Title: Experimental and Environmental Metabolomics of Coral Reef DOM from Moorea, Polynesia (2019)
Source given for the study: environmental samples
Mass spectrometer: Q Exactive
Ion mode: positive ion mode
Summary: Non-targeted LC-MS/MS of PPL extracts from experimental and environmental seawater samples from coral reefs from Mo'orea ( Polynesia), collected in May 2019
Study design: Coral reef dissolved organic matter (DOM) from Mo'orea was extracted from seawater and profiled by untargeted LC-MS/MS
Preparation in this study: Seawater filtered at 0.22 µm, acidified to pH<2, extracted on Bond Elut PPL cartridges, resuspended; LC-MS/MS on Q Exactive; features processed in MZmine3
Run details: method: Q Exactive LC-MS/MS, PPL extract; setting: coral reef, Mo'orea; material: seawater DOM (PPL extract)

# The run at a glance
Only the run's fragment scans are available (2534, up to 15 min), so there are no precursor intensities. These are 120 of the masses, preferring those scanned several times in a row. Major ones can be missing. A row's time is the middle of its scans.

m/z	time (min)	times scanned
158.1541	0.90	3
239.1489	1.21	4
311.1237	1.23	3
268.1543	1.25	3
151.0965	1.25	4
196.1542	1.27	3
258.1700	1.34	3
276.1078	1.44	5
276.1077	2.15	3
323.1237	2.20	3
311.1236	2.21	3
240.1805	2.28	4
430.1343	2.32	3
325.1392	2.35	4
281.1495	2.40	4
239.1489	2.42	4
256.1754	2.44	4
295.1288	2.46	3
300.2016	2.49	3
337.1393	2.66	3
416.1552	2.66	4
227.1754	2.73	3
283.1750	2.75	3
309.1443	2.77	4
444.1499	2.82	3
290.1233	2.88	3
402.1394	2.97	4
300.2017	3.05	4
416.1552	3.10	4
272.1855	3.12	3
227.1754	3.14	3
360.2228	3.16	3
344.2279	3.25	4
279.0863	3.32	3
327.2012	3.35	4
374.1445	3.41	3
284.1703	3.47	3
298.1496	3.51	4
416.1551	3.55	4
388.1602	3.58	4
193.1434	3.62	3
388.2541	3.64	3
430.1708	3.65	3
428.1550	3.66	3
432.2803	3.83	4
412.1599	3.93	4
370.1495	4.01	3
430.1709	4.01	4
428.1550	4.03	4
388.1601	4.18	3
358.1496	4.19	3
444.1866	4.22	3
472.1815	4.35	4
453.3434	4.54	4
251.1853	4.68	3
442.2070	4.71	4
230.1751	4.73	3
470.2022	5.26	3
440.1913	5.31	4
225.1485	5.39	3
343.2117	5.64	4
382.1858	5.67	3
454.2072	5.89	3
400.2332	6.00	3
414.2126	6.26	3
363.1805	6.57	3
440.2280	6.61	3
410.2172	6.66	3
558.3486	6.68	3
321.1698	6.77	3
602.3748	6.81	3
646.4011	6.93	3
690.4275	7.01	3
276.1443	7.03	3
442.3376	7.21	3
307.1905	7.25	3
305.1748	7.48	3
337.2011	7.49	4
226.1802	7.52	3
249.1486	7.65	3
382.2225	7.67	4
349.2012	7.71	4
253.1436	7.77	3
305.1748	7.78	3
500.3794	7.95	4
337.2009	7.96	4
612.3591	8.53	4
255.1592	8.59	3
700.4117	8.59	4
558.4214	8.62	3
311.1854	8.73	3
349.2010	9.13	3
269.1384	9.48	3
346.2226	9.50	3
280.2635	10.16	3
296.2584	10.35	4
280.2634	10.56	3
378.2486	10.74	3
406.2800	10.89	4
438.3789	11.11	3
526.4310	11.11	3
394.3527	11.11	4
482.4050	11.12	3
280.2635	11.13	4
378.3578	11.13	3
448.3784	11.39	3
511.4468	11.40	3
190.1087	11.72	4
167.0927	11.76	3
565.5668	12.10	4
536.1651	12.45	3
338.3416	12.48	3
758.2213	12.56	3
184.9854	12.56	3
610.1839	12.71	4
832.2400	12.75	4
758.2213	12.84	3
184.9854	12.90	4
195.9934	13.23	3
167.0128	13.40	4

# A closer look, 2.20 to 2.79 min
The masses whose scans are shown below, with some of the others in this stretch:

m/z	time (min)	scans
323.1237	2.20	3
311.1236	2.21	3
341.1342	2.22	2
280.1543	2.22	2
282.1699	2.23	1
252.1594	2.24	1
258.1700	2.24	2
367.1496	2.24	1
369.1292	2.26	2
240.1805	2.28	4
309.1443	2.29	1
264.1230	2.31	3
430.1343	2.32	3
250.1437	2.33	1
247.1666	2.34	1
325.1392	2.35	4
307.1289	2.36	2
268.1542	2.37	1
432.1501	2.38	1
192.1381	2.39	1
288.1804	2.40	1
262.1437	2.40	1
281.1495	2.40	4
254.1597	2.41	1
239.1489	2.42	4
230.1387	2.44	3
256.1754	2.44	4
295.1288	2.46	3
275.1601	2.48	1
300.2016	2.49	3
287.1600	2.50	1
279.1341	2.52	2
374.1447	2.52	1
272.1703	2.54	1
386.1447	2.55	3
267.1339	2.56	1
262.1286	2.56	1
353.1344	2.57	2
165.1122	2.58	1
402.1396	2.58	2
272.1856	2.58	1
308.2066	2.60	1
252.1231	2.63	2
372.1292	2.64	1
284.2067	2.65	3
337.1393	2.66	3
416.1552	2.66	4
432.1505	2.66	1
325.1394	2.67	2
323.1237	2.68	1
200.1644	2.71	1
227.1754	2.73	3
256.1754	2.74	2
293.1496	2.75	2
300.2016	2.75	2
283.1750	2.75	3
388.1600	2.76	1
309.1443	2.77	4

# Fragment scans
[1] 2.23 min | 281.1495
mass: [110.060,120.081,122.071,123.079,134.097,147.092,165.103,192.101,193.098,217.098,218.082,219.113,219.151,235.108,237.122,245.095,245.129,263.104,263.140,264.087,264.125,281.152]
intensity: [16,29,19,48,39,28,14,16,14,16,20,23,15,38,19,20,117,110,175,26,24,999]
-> Losses from the precursor: 2 H2O to 245.129, C2H6O to 235.108. Fragments with one fitting formula: 165.103 C9H13N2O+, 134.097 C9H12N+, 122.071 C6H8N3+, 120.081 C8H10N+, 110.060 C6H8NO+. Possible markers: 120.081 (phenylalanine immonium).

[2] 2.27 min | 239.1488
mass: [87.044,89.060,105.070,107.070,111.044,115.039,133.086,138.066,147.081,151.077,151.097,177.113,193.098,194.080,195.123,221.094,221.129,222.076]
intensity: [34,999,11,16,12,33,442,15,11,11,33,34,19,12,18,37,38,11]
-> Likely pentaethylene glycol, OCCOCCOCCOCCOCCO (C10H22O6, [M+H]+). Confidence 0.85. Class: Organooxygen compounds.
Ranked candidates for C10H22O6 [M+H]+: pentaethylene glycol, OCCOCCOCCOCCOCCO, p=0.85; none of these, p=0.15
Peak formulas, by exact mass: m/z 89.060 C4H9O2+ (*CCOCCO); m/z 133.086 C6H13O3+ (*CCOCCOCCO)

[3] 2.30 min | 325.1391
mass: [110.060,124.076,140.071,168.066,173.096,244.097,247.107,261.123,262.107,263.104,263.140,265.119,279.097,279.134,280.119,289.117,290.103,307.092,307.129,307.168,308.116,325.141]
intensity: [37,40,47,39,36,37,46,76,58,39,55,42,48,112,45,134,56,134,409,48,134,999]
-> Ion formula C15H21N2O6+; adduct and structure open. Confidence 0.99.
Peak formulas, by exact mass: m/z 110.060 C6H8NO+; m/z 124.076 C7H10NO+; m/z 140.071 C7H10NO2+; m/z 168.066 C8H10NO3+; m/z 173.096 C12H13O+; m/z 244.097 C14H14NO3+; m/z 261.123 C14H17N2O3+; m/z 262.107 C14H16NO4+; m/z 263.140 C14H19N2O3+; m/z 265.119 C13H17N2O4+; m/z 279.097 C13H15N2O5+; m/z 279.134 C14H19N2O4+; m/z 280.119 C14H18NO5+; m/z 290.103 C15H16NO5+; m/z 307.129 C15H19N2O5+; m/z 325.141 precursor

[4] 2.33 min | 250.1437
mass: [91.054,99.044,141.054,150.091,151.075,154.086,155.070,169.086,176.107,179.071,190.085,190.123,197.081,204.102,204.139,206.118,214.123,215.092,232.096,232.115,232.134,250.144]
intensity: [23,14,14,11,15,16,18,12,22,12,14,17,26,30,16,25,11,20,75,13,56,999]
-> Ion formula C14H20NO3+; adduct and structure open. Confidence 1.00.
Peak formulas, by exact mass: m/z 91.054 C7H7+; m/z 99.044 C5H7O2+; m/z 141.054 C7H9O3+; m/z 150.091 C9H12NO+; m/z 151.075 C9H11O2+; m/z 154.086 C8H12NO2+; m/z 155.070 C8H11O3+; m/z 169.086 C9H13O3+; m/z 176.107 C11H14NO+; m/z 179.071 C10H11O3+; m/z 190.123 C12H16NO+; m/z 204.102 C12H14NO2+; m/z 204.139 C13H18NO+; m/z 206.118 C12H16NO2+; m/z 214.123 C14H16NO+; m/z 232.134 C14H18NO2+; m/z 250.144 precursor

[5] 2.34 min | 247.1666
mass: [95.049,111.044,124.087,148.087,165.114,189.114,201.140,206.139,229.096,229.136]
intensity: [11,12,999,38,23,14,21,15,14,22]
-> Best ion formula, uncertain: C12H19N6+. Confidence 0.74.
Peak formulas, by exact mass: m/z 124.087 C6H10N3+

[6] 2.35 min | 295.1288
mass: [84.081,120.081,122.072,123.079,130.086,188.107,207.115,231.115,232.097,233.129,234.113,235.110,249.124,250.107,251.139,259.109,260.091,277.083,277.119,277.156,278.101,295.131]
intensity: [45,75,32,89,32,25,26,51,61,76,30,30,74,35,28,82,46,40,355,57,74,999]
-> Ion formula C14H19N2O5+; adduct and structure open.

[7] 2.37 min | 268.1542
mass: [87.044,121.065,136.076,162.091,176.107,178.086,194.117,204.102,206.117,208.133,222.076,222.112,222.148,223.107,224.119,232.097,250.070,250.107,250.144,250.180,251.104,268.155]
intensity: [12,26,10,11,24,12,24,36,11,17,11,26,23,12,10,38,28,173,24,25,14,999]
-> Ion formula C14H22NO4+; adduct and structure open.

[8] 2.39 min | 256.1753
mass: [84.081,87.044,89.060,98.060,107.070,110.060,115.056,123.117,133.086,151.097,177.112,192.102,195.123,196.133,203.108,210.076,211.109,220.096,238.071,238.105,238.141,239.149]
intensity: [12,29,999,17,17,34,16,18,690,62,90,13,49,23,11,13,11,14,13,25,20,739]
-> Comes out with scan 2, and together they fit one molecule, C10H22O6, as [M+H]+ there and [M+NH4]+ here. C10H22O6, seen as [M+NH4]+; assigned to pentaethylene glycol, OCCOCCOCCOCCOCCO. Confidence 0.91. Class: Organooxygen compounds.
Ranked candidates for C10H22O6 [M+NH4]+: pentaethylene glycol, OCCOCCOCCOCCOCCO, p=0.91; none of these, p=0.09
Peak formulas, by exact mass: m/z 89.060 C4H9O2+ (*CCOCCO); m/z 133.086 C6H13O3+ (*CCOCCOCCO); m/z 151.097 C6H15O4+ (*OCCOCCOCCO); m/z 177.112 C8H17O4+ (*CCOCCOCCOCCO); m/z 195.123 C8H19O5+ (*OCCOCCOCCOCCO); m/z 239.149 C10H23O6+

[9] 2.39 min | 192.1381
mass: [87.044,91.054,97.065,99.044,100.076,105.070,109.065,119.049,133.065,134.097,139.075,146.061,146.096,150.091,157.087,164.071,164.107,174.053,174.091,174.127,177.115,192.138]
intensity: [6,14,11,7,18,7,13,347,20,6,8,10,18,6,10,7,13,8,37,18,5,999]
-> Ion formula C12H18NO+; adduct and structure open. Confidence 1.00.
Peak formulas, by exact mass: m/z 91.054 C7H7+; m/z 100.076 C5H10NO+; m/z 119.049 C8H7O+; m/z 133.065 C9H9O+; m/z 146.096 C10H12N+; m/z 174.127 C12H16N+; m/z 192.138 precursor

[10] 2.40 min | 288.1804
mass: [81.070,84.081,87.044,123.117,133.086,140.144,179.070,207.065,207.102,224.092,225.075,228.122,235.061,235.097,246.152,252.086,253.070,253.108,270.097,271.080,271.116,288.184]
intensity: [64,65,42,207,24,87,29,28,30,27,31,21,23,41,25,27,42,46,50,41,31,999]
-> Fragments with one fitting formula: 140.144 C9H18N+, 133.086 C6H13O3+, 123.117 C9H15+, 87.044 C4H7O2+, 84.081 C5H10N+, 81.070 C6H9+. Possible markers: 84.081 (lysine or pipecolate immonium). Tentative formulas, best first: C14H26NO5+ 0.17.

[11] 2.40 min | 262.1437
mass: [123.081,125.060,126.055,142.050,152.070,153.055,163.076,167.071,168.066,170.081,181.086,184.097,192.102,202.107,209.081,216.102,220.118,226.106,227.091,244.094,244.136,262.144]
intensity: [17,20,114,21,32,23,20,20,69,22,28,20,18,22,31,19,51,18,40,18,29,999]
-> Ion formula C15H20NO3+; adduct and structure open. Confidence 0.91.
Peak formulas, by exact mass: m/z 123.081 C8H11O+; m/z 125.060 C7H9O2+; m/z 126.055 C6H8NO2+; m/z 142.050 C6H8NO3+; m/z 152.070 C8H10NO2+; m/z 153.055 C8H9O3+; m/z 163.076 C10H11O2+; m/z 167.071 C9H11O3+; m/z 168.066 C8H10NO3+; m/z 170.081 C8H12NO3+; m/z 181.086 C10H13O3+; m/z 184.097 C9H14NO3+; m/z 192.102 C11H14NO2+; m/z 216.102 C13H14NO2+; m/z 262.144 precursor

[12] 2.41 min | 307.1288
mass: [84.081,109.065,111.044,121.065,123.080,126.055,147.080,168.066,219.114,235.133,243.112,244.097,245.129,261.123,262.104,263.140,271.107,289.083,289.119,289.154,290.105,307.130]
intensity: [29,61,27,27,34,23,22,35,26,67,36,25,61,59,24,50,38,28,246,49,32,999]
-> Ion formula C15H19N2O5+; adduct and structure open. Confidence 1.00.
Peak formulas, by exact mass: m/z 84.081 C5H10N+; m/z 109.065 C7H9O+; m/z 111.044 C6H7O2+; m/z 121.065 C8H9O+; m/z 123.080 C8H11O+; m/z 126.055 C6H8NO2+; m/z 147.080 C10H11O+; m/z 168.066 C8H10NO3+; m/z 219.114 C12H15N2O2+; m/z 235.133 C14H19O3+; m/z 243.112 C14H15N2O2+; m/z 244.097 C14H14NO3+; m/z 245.129 C14H17N2O2+; m/z 261.123 C14H17N2O3+; m/z 263.140 C14H19N2O3+; m/z 271.107 C15H15N2O3+; m/z 289.119 C15H17N2O4+; m/z 307.130 precursor

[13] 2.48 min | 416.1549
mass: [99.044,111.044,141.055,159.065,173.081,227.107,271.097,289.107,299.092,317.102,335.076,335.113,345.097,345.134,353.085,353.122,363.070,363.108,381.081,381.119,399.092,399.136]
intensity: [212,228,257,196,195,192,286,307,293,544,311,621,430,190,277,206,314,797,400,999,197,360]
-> Ion C18H26NO10+, likely [M+NH4]+ of C18H22O10; structure open. Confidence 0.96.
Peak formulas, by exact mass: m/z 99.044 C5H7O2+; m/z 111.044 C6H7O2+; m/z 141.055 C7H9O3+; m/z 159.065 C7H11O4+; m/z 173.081 C8H13O4+; m/z 227.107 C15H15O2+; m/z 271.097 C16H15O4+; m/z 289.107 C16H17O5+; m/z 299.092 C17H15O5+; m/z 317.102 C17H17O6+; m/z 335.076 C16H15O8+; m/z 335.113 C17H19O7+; m/z 345.097 C18H17O7+; m/z 363.108 C18H19O8+; m/z 381.119 C18H21O9+

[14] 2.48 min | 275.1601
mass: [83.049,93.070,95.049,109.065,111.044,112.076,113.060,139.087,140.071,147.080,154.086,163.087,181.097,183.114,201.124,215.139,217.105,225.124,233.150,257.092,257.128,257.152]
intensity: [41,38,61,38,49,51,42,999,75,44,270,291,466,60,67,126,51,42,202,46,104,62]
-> Ion formula C12H23N2O5+; adduct and structure open. Confidence 0.95.
Peak formulas, by exact mass: m/z 83.049 C5H7O+; m/z 95.049 C6H7O+; m/z 111.044 C6H7O2+; m/z 112.076 C6H10NO+; m/z 113.060 C6H9O2+; m/z 139.087 C7H11N2O+; m/z 140.071 C7H10NO2+; m/z 147.080 C10H11O+; m/z 154.086 C8H12NO2+; m/z 163.087 C9H11N2O+; m/z 181.097 C9H13N2O2+; m/z 183.114 C9H15N2O2+; m/z 201.124 C9H17N2O3+; m/z 215.139 C10H19N2O3+; m/z 225.124 C11H17N2O3+; m/z 233.150 C10H21N2O4+

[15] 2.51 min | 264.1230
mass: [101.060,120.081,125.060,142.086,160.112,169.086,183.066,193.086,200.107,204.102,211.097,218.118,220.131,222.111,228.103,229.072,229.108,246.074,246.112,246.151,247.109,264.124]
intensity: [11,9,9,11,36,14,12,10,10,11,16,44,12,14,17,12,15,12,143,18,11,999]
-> Ion formula C14H18NO4+; adduct and structure open. Confidence 1.00.
Peak formulas, by exact mass: m/z 101.060 C5H9O2+; m/z 120.081 C8H10N+; m/z 125.060 C7H9O2+; m/z 142.086 C7H12NO2+; m/z 160.112 C11H14N+; m/z 169.086 C9H13O3+; m/z 183.066 C9H11O4+; m/z 193.086 C11H13O3+; m/z 200.107 C13H14NO+; m/z 204.102 C12H14NO2+; m/z 211.097 C11H15O4+; m/z 218.118 C13H16NO2+; m/z 228.103 C14H14NO2+; m/z 246.112 C14H16NO3+; m/z 264.124 precursor

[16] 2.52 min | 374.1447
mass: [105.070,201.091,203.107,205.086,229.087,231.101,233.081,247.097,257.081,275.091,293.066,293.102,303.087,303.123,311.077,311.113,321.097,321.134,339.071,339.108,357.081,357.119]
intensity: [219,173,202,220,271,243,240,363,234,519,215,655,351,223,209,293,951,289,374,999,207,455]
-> Ion C16H24NO9+, likely [M+NH4]+ of C16H20O9; structure open. Confidence 0.99.
Peak formulas, by exact mass: m/z 105.070 C8H9+; m/z 201.091 C13H13O2+; m/z 203.107 C13H15O2+; m/z 205.086 C12H13O3+; m/z 229.087 C14H13O3+; m/z 231.101 C14H15O3+; m/z 233.081 C13H13O4+; m/z 247.097 C14H15O4+; m/z 257.081 C15H13O4+; m/z 275.091 C15H15O5+; m/z 293.066 C14H13O7+; m/z 293.102 C15H17O6+; m/z 303.087 C16H15O6+; m/z 311.077 C14H15O8+; m/z 311.113 C15H19O7+; m/z 321.097 C16H17O7+; m/z 339.108 C16H19O8+

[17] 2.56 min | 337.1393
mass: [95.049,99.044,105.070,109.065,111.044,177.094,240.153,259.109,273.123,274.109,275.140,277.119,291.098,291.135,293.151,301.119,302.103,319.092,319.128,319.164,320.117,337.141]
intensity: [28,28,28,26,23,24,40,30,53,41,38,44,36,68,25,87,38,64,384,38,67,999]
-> Ion C16H21N2O6+, likely [M+H]+ of C16H20N2O6; structure open. Confidence 0.77.
Peak formulas, by exact mass: m/z 95.049 C6H7O+; m/z 99.044 C5H7O2+; m/z 105.070 C8H9+; m/z 109.065 C7H9O+; m/z 111.044 C6H7O2+; m/z 273.123 C15H17N2O3+; m/z 277.119 C14H17N2O4+; m/z 291.098 C14H15N2O5+; m/z 291.135 C15H19N2O4+; m/z 293.151 C15H21N2O4+; m/z 301.119 C16H17N2O4+; m/z 302.103 C16H16NO5+; m/z 319.128 C16H19N2O5+; m/z 337.141 precursor

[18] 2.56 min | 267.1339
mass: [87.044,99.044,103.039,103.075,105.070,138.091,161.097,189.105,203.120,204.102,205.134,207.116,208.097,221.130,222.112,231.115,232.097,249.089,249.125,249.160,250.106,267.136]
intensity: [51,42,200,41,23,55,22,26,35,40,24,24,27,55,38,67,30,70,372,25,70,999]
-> Losses from the precursor: H2O to 249.125, CH3NO to 222.112, CH2O2 to 221.130, C5H7NO3 to 138.091. Fragments with one fitting formula: 138.091 C8H12NO+, 105.070 C8H9+, 103.075 C5H11O2+, 103.039 C4H7O3+, 99.044 C5H7O2+, 87.044 C4H7O2+.

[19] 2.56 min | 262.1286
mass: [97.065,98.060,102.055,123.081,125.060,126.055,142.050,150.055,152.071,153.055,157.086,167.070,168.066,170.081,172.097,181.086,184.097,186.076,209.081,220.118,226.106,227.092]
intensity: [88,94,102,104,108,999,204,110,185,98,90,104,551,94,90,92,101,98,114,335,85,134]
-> Ion formula C11H20NO6+; adduct and structure open. Confidence 1.00.
Peak formulas, by exact mass: m/z 97.065 C6H9O+; m/z 98.060 C5H8NO+; m/z 102.055 C4H8NO2+; m/z 123.081 C8H11O+; m/z 125.060 C7H9O2+; m/z 126.055 C6H8NO2+; m/z 142.050 C6H8NO3+; m/z 150.055 C8H8NO2+; m/z 152.071 C8H10NO2+; m/z 153.055 C8H9O3+; m/z 157.086 C8H13O3+; m/z 167.070 C9H11O3+; m/z 168.066 C8H10NO3+; m/z 170.081 C8H12NO3+; m/z 172.097 C8H14NO3+; m/z 181.086 C10H13O3+; m/z 184.097 C9H14NO3+; m/z 186.076 C8H12NO4+; m/z 209.081 C11H13O4+; m/z 220.118 C9H18NO5+; m/z 227.092 C11H15O5+

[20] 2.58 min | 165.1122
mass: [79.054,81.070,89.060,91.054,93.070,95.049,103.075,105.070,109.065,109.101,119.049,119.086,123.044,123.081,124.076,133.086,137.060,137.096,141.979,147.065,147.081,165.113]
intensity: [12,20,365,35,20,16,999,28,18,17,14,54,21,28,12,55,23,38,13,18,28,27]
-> Tentatively Triethylene glycol monomethyl ether, COCCOCCOCCO or a related isomer (C7H16O4, [M+H]+). Confidence 0.51.
Ranked candidates for C7H16O4 [M+H]+: Triethylene glycol monomethyl ether, COCCOCCOCCO, p=0.10; none of these, p=0.90
Peak formulas, by exact mass: m/z 89.060 C4H9O2+; m/z 103.075 C5H11O2+; m/z 133.086 C6H13O3+; m/z 165.113 precursor

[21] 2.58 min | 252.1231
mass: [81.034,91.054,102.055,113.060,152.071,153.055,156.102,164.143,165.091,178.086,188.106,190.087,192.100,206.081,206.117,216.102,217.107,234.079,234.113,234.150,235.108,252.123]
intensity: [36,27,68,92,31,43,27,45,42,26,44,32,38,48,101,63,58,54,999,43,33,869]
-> Ion C13H18NO4+, likely [M+H]+ of C13H17NO4; structure open. Confidence 0.89.
Peak formulas, by exact mass: m/z 102.055 C4H8NO2+; m/z 113.060 C6H9O2+; m/z 153.055 C8H9O3+; m/z 164.143 C11H18N+; m/z 165.091 C10H13O2+; m/z 188.106 C12H14NO+; m/z 206.081 C11H12NO3+; m/z 206.117 C12H16NO2+; m/z 216.102 C13H14NO2+; m/z 234.113 C13H16NO3+; m/z 252.123 precursor

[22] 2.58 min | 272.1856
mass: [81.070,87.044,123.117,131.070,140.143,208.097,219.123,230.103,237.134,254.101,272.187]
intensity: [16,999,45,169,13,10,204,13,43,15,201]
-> Best ion formula, uncertain: C14H26NO4+. Another ion of the same compound would help confirm this. Confidence 0.75.
Peak formulas, by exact mass: m/z 87.044 C4H7O2+; m/z 123.117 C9H15+; m/z 131.070 C6H11O3+; m/z 272.187 precursor

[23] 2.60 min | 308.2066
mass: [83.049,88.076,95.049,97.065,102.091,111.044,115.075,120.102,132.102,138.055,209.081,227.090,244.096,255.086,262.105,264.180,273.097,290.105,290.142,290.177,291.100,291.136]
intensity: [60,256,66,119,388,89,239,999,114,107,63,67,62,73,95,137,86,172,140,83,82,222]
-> Fragments with one fitting formula: 132.102 C6H14NO2+, 120.102 C5H14NO2+, 115.075 C6H11O2+, 102.091 C5H12NO+, 97.065 C6H9O+, 95.049 C6H7O+, 88.076 C4H10NO+, 83.049 C5H7O+. Tentative formulas, best first: C14H30NO6+ 0.33.

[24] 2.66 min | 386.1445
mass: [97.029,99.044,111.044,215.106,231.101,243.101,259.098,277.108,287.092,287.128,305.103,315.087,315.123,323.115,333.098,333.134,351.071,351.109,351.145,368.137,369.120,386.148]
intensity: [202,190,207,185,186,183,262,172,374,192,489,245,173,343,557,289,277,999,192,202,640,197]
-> Ion C17H24NO9+, likely [M+NH4]+ of C17H20O9; structure open. Confidence 0.98.
Peak formulas, by exact mass: m/z 97.029 C5H5O2+; m/z 99.044 C5H7O2+; m/z 111.044 C6H7O2+; m/z 215.106 C14H15O2+; m/z 231.101 C14H15O3+; m/z 243.101 C15H15O3+; m/z 259.098 C15H15O4+; m/z 277.108 C15H17O5+; m/z 287.092 C16H15O5+; m/z 305.103 C16H17O6+; m/z 315.087 C17H15O6+; m/z 333.098 C17H17O7+; m/z 386.148 precursor

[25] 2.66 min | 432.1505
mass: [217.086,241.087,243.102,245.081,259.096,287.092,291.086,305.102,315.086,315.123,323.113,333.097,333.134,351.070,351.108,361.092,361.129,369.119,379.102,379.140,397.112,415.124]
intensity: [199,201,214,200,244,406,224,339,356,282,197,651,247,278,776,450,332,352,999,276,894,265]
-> Ion C18H26NO11+, likely [M+NH4]+ of C18H22O11; structure open. Confidence 0.95.
Peak formulas, by exact mass: m/z 217.086 C13H13O3+; m/z 241.087 C15H13O3+; m/z 243.102 C15H15O3+; m/z 259.096 C15H15O4+; m/z 287.092 C16H15O5+; m/z 291.086 C15H15O6+; m/z 305.102 C16H17O6+; m/z 315.086 C17H15O6+; m/z 323.113 C16H19O7+; m/z 333.097 C17H17O7+; m/z 351.108 C17H19O8+; m/z 361.092 C18H17O8+; m/z 369.119 C17H21O9+; m/z 379.102 C18H19O9+; m/z 397.112 C18H21O10+; m/z 415.124 C18H23O11+

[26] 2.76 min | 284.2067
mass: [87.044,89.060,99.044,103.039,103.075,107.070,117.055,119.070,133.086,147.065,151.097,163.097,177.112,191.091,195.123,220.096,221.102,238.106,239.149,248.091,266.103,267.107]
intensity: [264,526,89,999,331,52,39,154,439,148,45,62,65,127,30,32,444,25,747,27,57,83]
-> Ion C12H30NO6+, likely [M+NH4]+ of C12H26O6; structure open. Confidence 0.90.
Peak formulas, by exact mass: m/z 87.044 C4H7O2+; m/z 89.060 C4H9O2+; m/z 99.044 C5H7O2+; m/z 103.039 C4H7O3+; m/z 103.075 C5H11O2+; m/z 107.070 C4H11O3+; m/z 119.070 C5H11O3+; m/z 133.086 C6H13O3+; m/z 147.065 C6H11O4+; m/z 151.097 C6H15O4+; m/z 239.149 C10H23O6+

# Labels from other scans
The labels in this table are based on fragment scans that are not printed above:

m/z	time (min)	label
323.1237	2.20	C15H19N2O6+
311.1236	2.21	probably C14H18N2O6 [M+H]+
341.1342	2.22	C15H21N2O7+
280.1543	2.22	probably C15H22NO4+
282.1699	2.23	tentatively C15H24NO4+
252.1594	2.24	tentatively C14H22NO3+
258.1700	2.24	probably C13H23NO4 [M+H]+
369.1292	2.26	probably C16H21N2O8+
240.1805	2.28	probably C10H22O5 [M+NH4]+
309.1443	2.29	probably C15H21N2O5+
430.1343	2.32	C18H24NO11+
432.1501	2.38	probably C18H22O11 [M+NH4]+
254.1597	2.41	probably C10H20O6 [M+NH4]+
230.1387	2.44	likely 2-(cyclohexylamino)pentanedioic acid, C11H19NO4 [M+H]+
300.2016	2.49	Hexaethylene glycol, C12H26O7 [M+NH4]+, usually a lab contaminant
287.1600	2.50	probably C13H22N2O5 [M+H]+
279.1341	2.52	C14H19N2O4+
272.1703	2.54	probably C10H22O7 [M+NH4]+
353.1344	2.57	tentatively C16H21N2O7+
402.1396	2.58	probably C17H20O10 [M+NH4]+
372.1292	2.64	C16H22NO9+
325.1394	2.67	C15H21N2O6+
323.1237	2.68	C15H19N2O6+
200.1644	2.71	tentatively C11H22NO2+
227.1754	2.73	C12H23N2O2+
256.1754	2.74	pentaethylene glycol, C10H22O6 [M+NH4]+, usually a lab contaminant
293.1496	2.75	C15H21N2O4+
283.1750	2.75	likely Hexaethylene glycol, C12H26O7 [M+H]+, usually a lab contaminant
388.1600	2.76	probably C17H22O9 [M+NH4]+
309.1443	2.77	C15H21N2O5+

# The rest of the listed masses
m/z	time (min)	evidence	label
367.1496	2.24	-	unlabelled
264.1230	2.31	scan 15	C14H18NO4+
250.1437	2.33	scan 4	C14H20NO3+
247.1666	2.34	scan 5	tentatively C12H19N6+
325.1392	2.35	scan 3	C15H21N2O6+
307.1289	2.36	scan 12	C15H19N2O5+
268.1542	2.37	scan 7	probably C14H22NO4+
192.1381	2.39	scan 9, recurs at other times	C12H18NO+ (perhaps background, or a peak's tail)
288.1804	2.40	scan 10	unlabelled
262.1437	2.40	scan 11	C15H20NO3+
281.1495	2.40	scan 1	unlabelled
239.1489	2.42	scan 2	likely pentaethylene glycol, C10H22O6 [M+H]+, usually a lab contaminant
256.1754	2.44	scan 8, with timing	probably [M+NH4]+ of the molecule that gives 239.1489 (likely pentaethylene glycol), usually a lab contaminant
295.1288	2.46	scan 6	probably C14H19N2O5+
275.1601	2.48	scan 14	C12H23N2O5+
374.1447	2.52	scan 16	probably C16H20O9 [M+NH4]+
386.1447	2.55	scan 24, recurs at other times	probably C17H20O9 [M+NH4]+ (perhaps background, or a peak's tail)
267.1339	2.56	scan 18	unlabelled
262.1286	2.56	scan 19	C11H20NO6+
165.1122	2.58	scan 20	tentatively Triethylene glycol monomethyl ether or an isomer, C7H16O4 [M+H]+, usually a lab contaminant
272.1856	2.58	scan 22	tentatively C14H26NO4+
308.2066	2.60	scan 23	unlabelled
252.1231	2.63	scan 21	probably C13H17NO4 [M+H]+
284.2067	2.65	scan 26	probably C12H26O6 [M+NH4]+
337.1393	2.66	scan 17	probably C16H20N2O6 [M+H]+
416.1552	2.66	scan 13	probably C18H22O10 [M+NH4]+
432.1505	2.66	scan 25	probably C18H22O11 [M+NH4]+
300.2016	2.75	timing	probably [M+NH4]+ of the molecule that gives 283.1750 (likely Hexaethylene glycol), usually a lab contaminant

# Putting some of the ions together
- At 2.42 min, 2 masses probably come from one molecule, likely pentaethylene glycol (C10H22O6), usually a lab contaminant: 239.1489 [M+H]+ and 256.1754 [M+NH4]+.
- At 2.75 min, 2 masses probably come from one molecule, likely Hexaethylene glycol (C12H26O7), usually a lab contaminant: 283.1750 [M+H]+ and 300.2016 [M+NH4]+.